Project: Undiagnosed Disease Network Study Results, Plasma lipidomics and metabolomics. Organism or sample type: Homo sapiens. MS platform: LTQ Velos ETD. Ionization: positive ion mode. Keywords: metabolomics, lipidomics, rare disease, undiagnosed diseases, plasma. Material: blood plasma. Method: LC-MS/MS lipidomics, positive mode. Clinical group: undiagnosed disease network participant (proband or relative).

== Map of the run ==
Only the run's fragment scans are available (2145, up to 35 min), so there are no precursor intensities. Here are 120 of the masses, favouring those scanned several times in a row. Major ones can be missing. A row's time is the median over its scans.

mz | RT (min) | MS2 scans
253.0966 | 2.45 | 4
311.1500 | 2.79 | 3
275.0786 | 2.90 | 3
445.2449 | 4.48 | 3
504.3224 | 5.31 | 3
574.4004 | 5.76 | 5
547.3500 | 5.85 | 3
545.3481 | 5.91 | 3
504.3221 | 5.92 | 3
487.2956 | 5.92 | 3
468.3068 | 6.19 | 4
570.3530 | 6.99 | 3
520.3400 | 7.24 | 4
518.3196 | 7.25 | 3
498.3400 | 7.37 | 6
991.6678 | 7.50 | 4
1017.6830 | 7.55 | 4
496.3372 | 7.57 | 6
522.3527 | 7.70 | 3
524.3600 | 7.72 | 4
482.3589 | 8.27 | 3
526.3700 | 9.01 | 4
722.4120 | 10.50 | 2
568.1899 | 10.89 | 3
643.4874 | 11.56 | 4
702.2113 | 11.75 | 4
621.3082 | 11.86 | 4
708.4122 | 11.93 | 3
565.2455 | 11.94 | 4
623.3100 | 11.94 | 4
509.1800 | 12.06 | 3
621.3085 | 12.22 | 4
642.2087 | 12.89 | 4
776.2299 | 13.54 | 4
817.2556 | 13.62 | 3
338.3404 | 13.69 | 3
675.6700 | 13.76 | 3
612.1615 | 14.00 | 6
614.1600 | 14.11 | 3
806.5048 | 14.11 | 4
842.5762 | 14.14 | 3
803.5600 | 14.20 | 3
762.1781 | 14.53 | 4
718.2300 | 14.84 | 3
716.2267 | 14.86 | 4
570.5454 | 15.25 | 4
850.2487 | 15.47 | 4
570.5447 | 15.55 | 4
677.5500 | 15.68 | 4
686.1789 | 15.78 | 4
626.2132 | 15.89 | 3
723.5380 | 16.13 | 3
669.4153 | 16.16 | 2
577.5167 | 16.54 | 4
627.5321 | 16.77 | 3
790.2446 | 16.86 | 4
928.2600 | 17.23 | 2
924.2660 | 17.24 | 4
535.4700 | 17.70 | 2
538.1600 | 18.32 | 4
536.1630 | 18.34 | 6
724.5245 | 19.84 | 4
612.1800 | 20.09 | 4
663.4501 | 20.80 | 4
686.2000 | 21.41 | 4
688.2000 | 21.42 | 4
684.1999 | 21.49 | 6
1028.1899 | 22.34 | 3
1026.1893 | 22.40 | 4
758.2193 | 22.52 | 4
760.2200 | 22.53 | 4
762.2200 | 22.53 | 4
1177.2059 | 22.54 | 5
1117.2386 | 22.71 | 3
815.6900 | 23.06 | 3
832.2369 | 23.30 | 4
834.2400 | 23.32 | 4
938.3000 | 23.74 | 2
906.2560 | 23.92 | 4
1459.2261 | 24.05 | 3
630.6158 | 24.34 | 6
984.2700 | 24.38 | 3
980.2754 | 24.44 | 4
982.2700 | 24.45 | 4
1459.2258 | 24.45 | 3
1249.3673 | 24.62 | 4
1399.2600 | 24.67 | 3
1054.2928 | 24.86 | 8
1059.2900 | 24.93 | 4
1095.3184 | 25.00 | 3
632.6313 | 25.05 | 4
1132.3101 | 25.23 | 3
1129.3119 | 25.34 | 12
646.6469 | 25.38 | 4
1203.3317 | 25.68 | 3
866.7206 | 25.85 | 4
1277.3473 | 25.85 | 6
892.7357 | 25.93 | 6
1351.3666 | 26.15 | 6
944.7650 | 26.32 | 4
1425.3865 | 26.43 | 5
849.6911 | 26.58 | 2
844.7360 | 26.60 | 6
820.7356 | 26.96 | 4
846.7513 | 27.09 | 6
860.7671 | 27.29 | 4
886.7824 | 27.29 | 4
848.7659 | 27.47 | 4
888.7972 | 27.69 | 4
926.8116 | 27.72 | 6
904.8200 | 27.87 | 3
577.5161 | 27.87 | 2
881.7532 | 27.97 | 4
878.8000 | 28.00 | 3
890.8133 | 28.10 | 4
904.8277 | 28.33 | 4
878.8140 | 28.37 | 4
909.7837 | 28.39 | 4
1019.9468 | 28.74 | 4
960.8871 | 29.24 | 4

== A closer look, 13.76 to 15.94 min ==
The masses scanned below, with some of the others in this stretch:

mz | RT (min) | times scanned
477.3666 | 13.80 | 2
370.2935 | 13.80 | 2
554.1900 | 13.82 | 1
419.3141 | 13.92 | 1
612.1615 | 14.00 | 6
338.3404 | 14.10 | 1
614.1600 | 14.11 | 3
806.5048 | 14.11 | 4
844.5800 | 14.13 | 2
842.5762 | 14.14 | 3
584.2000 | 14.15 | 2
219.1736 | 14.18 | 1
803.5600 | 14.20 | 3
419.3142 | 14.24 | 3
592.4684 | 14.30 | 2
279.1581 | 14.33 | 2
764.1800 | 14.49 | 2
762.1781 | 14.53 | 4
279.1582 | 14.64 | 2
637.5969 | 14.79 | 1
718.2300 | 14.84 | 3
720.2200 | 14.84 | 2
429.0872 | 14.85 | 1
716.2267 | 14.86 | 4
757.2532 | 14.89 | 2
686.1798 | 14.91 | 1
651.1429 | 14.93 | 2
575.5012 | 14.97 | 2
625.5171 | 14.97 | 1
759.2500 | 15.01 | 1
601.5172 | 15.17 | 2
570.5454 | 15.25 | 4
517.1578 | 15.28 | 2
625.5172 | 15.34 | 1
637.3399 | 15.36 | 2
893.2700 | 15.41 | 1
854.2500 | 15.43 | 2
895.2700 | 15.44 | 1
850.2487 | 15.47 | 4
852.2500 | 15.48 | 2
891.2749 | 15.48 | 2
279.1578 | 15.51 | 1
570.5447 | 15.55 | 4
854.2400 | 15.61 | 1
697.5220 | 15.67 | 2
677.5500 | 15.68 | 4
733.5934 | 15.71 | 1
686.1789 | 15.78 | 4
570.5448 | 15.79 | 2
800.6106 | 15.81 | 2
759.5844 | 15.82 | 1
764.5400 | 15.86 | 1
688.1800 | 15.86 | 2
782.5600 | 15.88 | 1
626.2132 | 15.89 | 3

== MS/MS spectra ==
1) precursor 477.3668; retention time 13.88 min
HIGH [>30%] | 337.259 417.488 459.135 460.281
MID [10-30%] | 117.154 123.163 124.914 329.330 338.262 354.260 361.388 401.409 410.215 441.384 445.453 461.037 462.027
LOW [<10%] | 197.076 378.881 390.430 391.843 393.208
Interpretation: Ion formula probably C28H49N2O4+. A better scan would help confirm this. Some main peaks are unassigned, so the spectrum may be mixed.

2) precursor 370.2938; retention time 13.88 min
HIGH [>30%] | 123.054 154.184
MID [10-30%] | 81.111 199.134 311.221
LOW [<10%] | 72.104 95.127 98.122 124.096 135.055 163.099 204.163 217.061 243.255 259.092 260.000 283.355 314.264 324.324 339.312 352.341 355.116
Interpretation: Ion formula probably C21H40NO4+.

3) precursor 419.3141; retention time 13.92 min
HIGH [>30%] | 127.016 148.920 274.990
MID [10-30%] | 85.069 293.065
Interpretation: The ion is C26H43O4+. A better scan would help confirm this. Some main peaks are unassigned, so the spectrum may be mixed.

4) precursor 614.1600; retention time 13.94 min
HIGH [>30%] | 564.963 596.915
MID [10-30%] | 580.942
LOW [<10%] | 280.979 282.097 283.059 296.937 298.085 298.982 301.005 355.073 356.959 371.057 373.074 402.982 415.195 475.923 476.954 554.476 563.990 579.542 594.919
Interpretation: Reads as siloxane background ion. A better scan would help confirm this.

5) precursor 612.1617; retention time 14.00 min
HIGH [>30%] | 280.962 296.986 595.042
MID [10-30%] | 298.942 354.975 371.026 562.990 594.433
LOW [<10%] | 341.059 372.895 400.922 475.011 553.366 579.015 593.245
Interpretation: Reads as siloxane background ion. A better scan would help confirm this.

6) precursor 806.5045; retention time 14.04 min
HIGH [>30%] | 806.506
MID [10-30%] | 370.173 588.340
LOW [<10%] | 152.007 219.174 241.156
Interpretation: Tentatively CC(C)Cc1cc(Cn2c(=O)n(Cc3cc(CC(C)C)c(O)c(C(C)(C)C)c3)c(=O)n(Cc3cc(CC(C)C)c(O)c(C(C)(C)C)c3)c2=O)cc(C(C)(C)C)c1O or a related isomer (C48H69N3O6, [M+Na]+). Class: Benzene and substituted derivatives.
Assigned peaks:
  152.007 = C3H3N3NaO3+
  219.174 = C15H23O+
  241.156 = C15H22NaO+
  806.506 = C48H69N3NaO6+ (precursor)

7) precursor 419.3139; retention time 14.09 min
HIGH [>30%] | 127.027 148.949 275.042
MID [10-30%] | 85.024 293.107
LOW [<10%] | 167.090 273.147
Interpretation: The ion is C26H43O4+. A better scan would help confirm this. Some main peaks are unassigned, so the spectrum may be mixed.

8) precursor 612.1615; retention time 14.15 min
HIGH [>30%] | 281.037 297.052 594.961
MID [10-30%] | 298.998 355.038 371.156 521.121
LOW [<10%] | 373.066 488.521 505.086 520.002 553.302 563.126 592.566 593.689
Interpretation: Reads as siloxane background ion. A better scan would help confirm this.

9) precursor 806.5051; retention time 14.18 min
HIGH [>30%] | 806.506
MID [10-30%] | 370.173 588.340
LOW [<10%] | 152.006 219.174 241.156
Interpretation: Tentatively CC(C)Cc1cc(Cn2c(=O)n(Cc3cc(CC(C)C)c(O)c(C(C)(C)C)c3)c(=O)n(Cc3cc(CC(C)C)c(O)c(C(C)(C)C)c3)c2=O)cc(C(C)(C)C)c1O or a related isomer (C48H69N3O6, [M+Na]+). Class: Benzene and substituted derivatives.
Assigned peaks:
  152.006 = C3H3N3NaO3+
  219.174 = C15H23O+
  241.156 = C15H22NaO+
  370.173 = C18H25N3NaO4+
  806.506 = C48H69N3NaO6+ (precursor)

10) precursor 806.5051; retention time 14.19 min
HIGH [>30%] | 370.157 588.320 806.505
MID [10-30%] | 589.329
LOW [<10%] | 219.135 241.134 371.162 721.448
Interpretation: C48H69N3NaO6+; most likely C48H69N3O6 as [M+Na]+. No structure assigned. Class: Benzene and substituted derivatives. A better scan would help confirm this.
Assigned peaks:
  241.134 = C15H17N2O+
  588.320 = C36H43N3NaO3+
  806.505 = C48H69N3NaO6+ (precursor)

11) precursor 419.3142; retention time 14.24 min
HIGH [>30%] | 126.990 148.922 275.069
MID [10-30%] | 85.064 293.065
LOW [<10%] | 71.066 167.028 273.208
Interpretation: Ion formula probably C26H43O4+. A better scan would help confirm this. Some main peaks are unassigned, so the spectrum may be mixed.

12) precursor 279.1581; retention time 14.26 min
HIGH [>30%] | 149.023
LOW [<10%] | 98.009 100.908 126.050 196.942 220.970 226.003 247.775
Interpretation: C16H23O4+; most likely C16H22O4 as [M+H]+. No structure assigned. Class: Benzene and substituted derivatives.
Chance of each structure for C16H22O4 [M+H]+:
  Dibutyl phthalate, CCCCOC(=O)c1ccccc1C(=O)OCCCC 0.29
  Diisobutyl phthalate, CC(C)COC(=O)c1ccccc1C(=O)OCC(C)C 0.07
  Octyl hydrogen phthalate, CCCCCCCCOC(=O)c1ccccc1C(=O)O 0.07
  none of these 0.57
Assigned peaks:
  149.023 = C8H5O3+

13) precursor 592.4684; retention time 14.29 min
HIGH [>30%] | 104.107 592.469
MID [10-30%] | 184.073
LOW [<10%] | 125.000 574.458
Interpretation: [M+H]+ of LPC O-24:1, C32H66NO6P.
Assigned peaks:
  104.107 = C5H14NO+
  184.073 = C5H15NO4P+
  592.469 = C32H67NO6P+ (precursor)

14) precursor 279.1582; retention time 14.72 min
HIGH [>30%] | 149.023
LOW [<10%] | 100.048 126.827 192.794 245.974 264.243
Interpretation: C16H23O4+; most likely C16H22O4 as [M+H]+. No structure assigned. Class: Benzene and substituted derivatives.
Chance of each structure for C16H22O4 [M+H]+:
  Dibutyl phthalate, CCCCOC(=O)c1ccccc1C(=O)OCCCC 0.29
  Diisobutyl phthalate, CC(C)COC(=O)c1ccccc1C(=O)OCC(C)C 0.07
  Octyl hydrogen phthalate, CCCCCCCCOC(=O)c1ccccc1C(=O)O 0.07
  none of these 0.57
Assigned peaks:
  149.023 = C8H5O3+

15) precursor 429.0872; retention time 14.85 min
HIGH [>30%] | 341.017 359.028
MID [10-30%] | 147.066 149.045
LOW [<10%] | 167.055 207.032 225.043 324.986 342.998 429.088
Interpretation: Reads as siloxane background ion.

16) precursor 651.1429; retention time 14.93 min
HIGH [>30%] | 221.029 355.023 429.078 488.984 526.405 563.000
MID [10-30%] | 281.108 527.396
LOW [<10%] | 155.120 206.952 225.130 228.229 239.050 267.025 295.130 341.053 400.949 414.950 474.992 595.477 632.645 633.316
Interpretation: Reads as siloxane background ion. A better scan would help confirm this.

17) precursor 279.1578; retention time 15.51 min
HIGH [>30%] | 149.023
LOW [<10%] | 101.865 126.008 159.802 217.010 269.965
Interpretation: C16H23O4+; most likely C16H22O4 as [M+H]+. No structure assigned. Class: Benzene and substituted derivatives.
Chance of each structure for C16H22O4 [M+H]+:
  Dibutyl phthalate, CCCCOC(=O)c1ccccc1C(=O)OCCCC 0.29
  Diisobutyl phthalate, CC(C)COC(=O)c1ccccc1C(=O)OCC(C)C 0.08
  Octyl hydrogen phthalate, CCCCCCCCOC(=O)c1ccccc1C(=O)O 0.07
  none of these 0.56
Assigned peaks:
  149.023 = C8H5O3+

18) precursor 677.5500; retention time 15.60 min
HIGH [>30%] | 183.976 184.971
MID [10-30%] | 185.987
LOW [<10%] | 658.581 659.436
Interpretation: Reads as inorganic or metal-containing ion.

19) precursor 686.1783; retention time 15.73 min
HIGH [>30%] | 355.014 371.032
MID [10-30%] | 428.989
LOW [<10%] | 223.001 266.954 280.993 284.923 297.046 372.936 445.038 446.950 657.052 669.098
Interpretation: Reads as siloxane background ion. A better scan would help confirm this.

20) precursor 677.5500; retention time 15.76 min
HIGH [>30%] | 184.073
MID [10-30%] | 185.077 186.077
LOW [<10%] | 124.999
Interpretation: Reads as inorganic or metal-containing ion. A better scan would help confirm this.

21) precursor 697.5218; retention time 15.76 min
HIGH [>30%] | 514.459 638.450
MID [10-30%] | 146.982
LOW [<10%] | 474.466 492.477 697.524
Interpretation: [M+Na]+ of SM 32:1;O2, C37H75N2O6P.
Assigned peaks:
  146.982 = C2H5NaO4P+
  638.450 = C34H66NNaO6P+ (loss of C3H9N)
  697.524 = C37H75N2NaO6P+ (precursor)

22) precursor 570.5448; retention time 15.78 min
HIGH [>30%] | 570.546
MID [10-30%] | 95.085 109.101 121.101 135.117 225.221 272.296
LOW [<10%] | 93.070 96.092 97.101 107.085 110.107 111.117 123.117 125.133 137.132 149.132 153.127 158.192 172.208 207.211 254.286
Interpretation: By mass alone: 153.127 C10H17O+, 149.132 C11H17+, 137.132 C10H17+, 135.117 C10H15+, 125.133 C9H17+, 123.117 C9H15+, 121.101 C9H13+, 111.117 C8H15+, 109.101 C8H13+, 107.085 C8H11+, 97.101 C7H13+, 95.085 C7H11+, 93.070 C7H9+.

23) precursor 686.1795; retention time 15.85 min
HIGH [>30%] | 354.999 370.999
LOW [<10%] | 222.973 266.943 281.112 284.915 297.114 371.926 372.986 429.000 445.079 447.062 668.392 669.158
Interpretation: Reads as siloxane background ion. A better scan would help confirm this.

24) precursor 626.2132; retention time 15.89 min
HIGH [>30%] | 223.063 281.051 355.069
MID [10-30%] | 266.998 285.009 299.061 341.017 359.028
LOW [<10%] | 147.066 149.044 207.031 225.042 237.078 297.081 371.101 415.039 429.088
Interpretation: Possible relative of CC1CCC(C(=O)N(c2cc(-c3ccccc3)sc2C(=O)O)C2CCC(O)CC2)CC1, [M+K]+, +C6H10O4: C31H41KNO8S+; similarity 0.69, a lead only.

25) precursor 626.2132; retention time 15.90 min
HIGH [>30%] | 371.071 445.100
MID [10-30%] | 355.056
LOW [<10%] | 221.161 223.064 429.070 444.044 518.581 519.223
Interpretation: Reads as siloxane background ion. A better scan would help confirm this.

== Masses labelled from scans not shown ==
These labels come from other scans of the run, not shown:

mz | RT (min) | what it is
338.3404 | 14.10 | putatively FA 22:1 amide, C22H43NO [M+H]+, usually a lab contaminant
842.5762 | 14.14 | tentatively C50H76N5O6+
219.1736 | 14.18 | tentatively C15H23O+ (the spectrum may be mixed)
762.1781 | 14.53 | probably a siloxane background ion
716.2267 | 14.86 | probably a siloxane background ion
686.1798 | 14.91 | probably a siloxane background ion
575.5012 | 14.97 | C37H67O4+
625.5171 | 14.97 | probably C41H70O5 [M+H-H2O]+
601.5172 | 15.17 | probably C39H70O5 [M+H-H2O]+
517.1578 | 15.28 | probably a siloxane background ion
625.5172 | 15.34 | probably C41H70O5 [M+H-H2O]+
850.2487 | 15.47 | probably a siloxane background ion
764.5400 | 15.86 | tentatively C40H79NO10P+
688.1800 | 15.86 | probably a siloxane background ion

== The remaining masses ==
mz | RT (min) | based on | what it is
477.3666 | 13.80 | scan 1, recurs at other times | tentatively C28H49N2O4+ (the spectrum may be mixed) (perhaps background, or a peak's tail)
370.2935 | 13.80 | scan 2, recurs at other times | tentatively C21H40NO4+ (perhaps background, or a peak's tail)
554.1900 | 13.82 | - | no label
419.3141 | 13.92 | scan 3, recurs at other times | probably C26H43O4+ (the spectrum may be mixed) (perhaps background, or a peak's tail)
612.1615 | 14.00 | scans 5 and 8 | probably a siloxane background ion
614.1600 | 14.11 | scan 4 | probably a siloxane background ion
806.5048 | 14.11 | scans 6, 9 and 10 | tentatively CC(C)Cc1cc(Cn2c(=O)n(Cc3cc(CC(C)C)c(O)c(C(C)(C)C)c3)c(=O)n(Cc3cc(CC(C)C)c(O)c(C(C)(C)C)c3)c2=O)cc(C(C)(C)C)c1O or an isomer, C48H69N3O6 [M+Na]+, usually a lab contaminant
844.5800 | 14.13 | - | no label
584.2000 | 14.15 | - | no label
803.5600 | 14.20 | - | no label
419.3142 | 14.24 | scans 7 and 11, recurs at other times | probably C26H43O4+ (the spectrum may be mixed) (perhaps background, or a peak's tail)
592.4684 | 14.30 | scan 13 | LPC O-24:1, C32H66NO6P [M+H]+
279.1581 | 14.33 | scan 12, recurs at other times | probably C16H22O4 [M+H]+ (perhaps background, or a peak's tail)
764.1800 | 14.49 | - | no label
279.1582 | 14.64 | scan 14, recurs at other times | probably C16H22O4 [M+H]+ (perhaps background, or a peak's tail)
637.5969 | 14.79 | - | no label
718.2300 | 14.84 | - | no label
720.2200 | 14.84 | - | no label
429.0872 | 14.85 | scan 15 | probably a siloxane background ion
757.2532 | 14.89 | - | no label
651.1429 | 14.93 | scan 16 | probably a siloxane background ion
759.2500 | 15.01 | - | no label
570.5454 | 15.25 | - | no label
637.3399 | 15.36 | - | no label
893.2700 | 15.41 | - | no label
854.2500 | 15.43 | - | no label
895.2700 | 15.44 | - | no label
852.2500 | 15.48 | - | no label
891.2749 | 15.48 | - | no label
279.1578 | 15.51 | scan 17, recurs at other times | probably C16H22O4 [M+H]+ (perhaps background, or a peak's tail)
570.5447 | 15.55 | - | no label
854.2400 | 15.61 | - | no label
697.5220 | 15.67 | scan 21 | SM 32:1;O2, C37H75N2O6P [M+Na]+
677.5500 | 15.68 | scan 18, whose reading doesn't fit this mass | no label
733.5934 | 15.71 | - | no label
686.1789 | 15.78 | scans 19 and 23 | probably a siloxane background ion
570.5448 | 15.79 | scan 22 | no label
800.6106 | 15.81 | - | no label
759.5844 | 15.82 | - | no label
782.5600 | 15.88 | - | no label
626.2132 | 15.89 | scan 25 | probably a siloxane background ion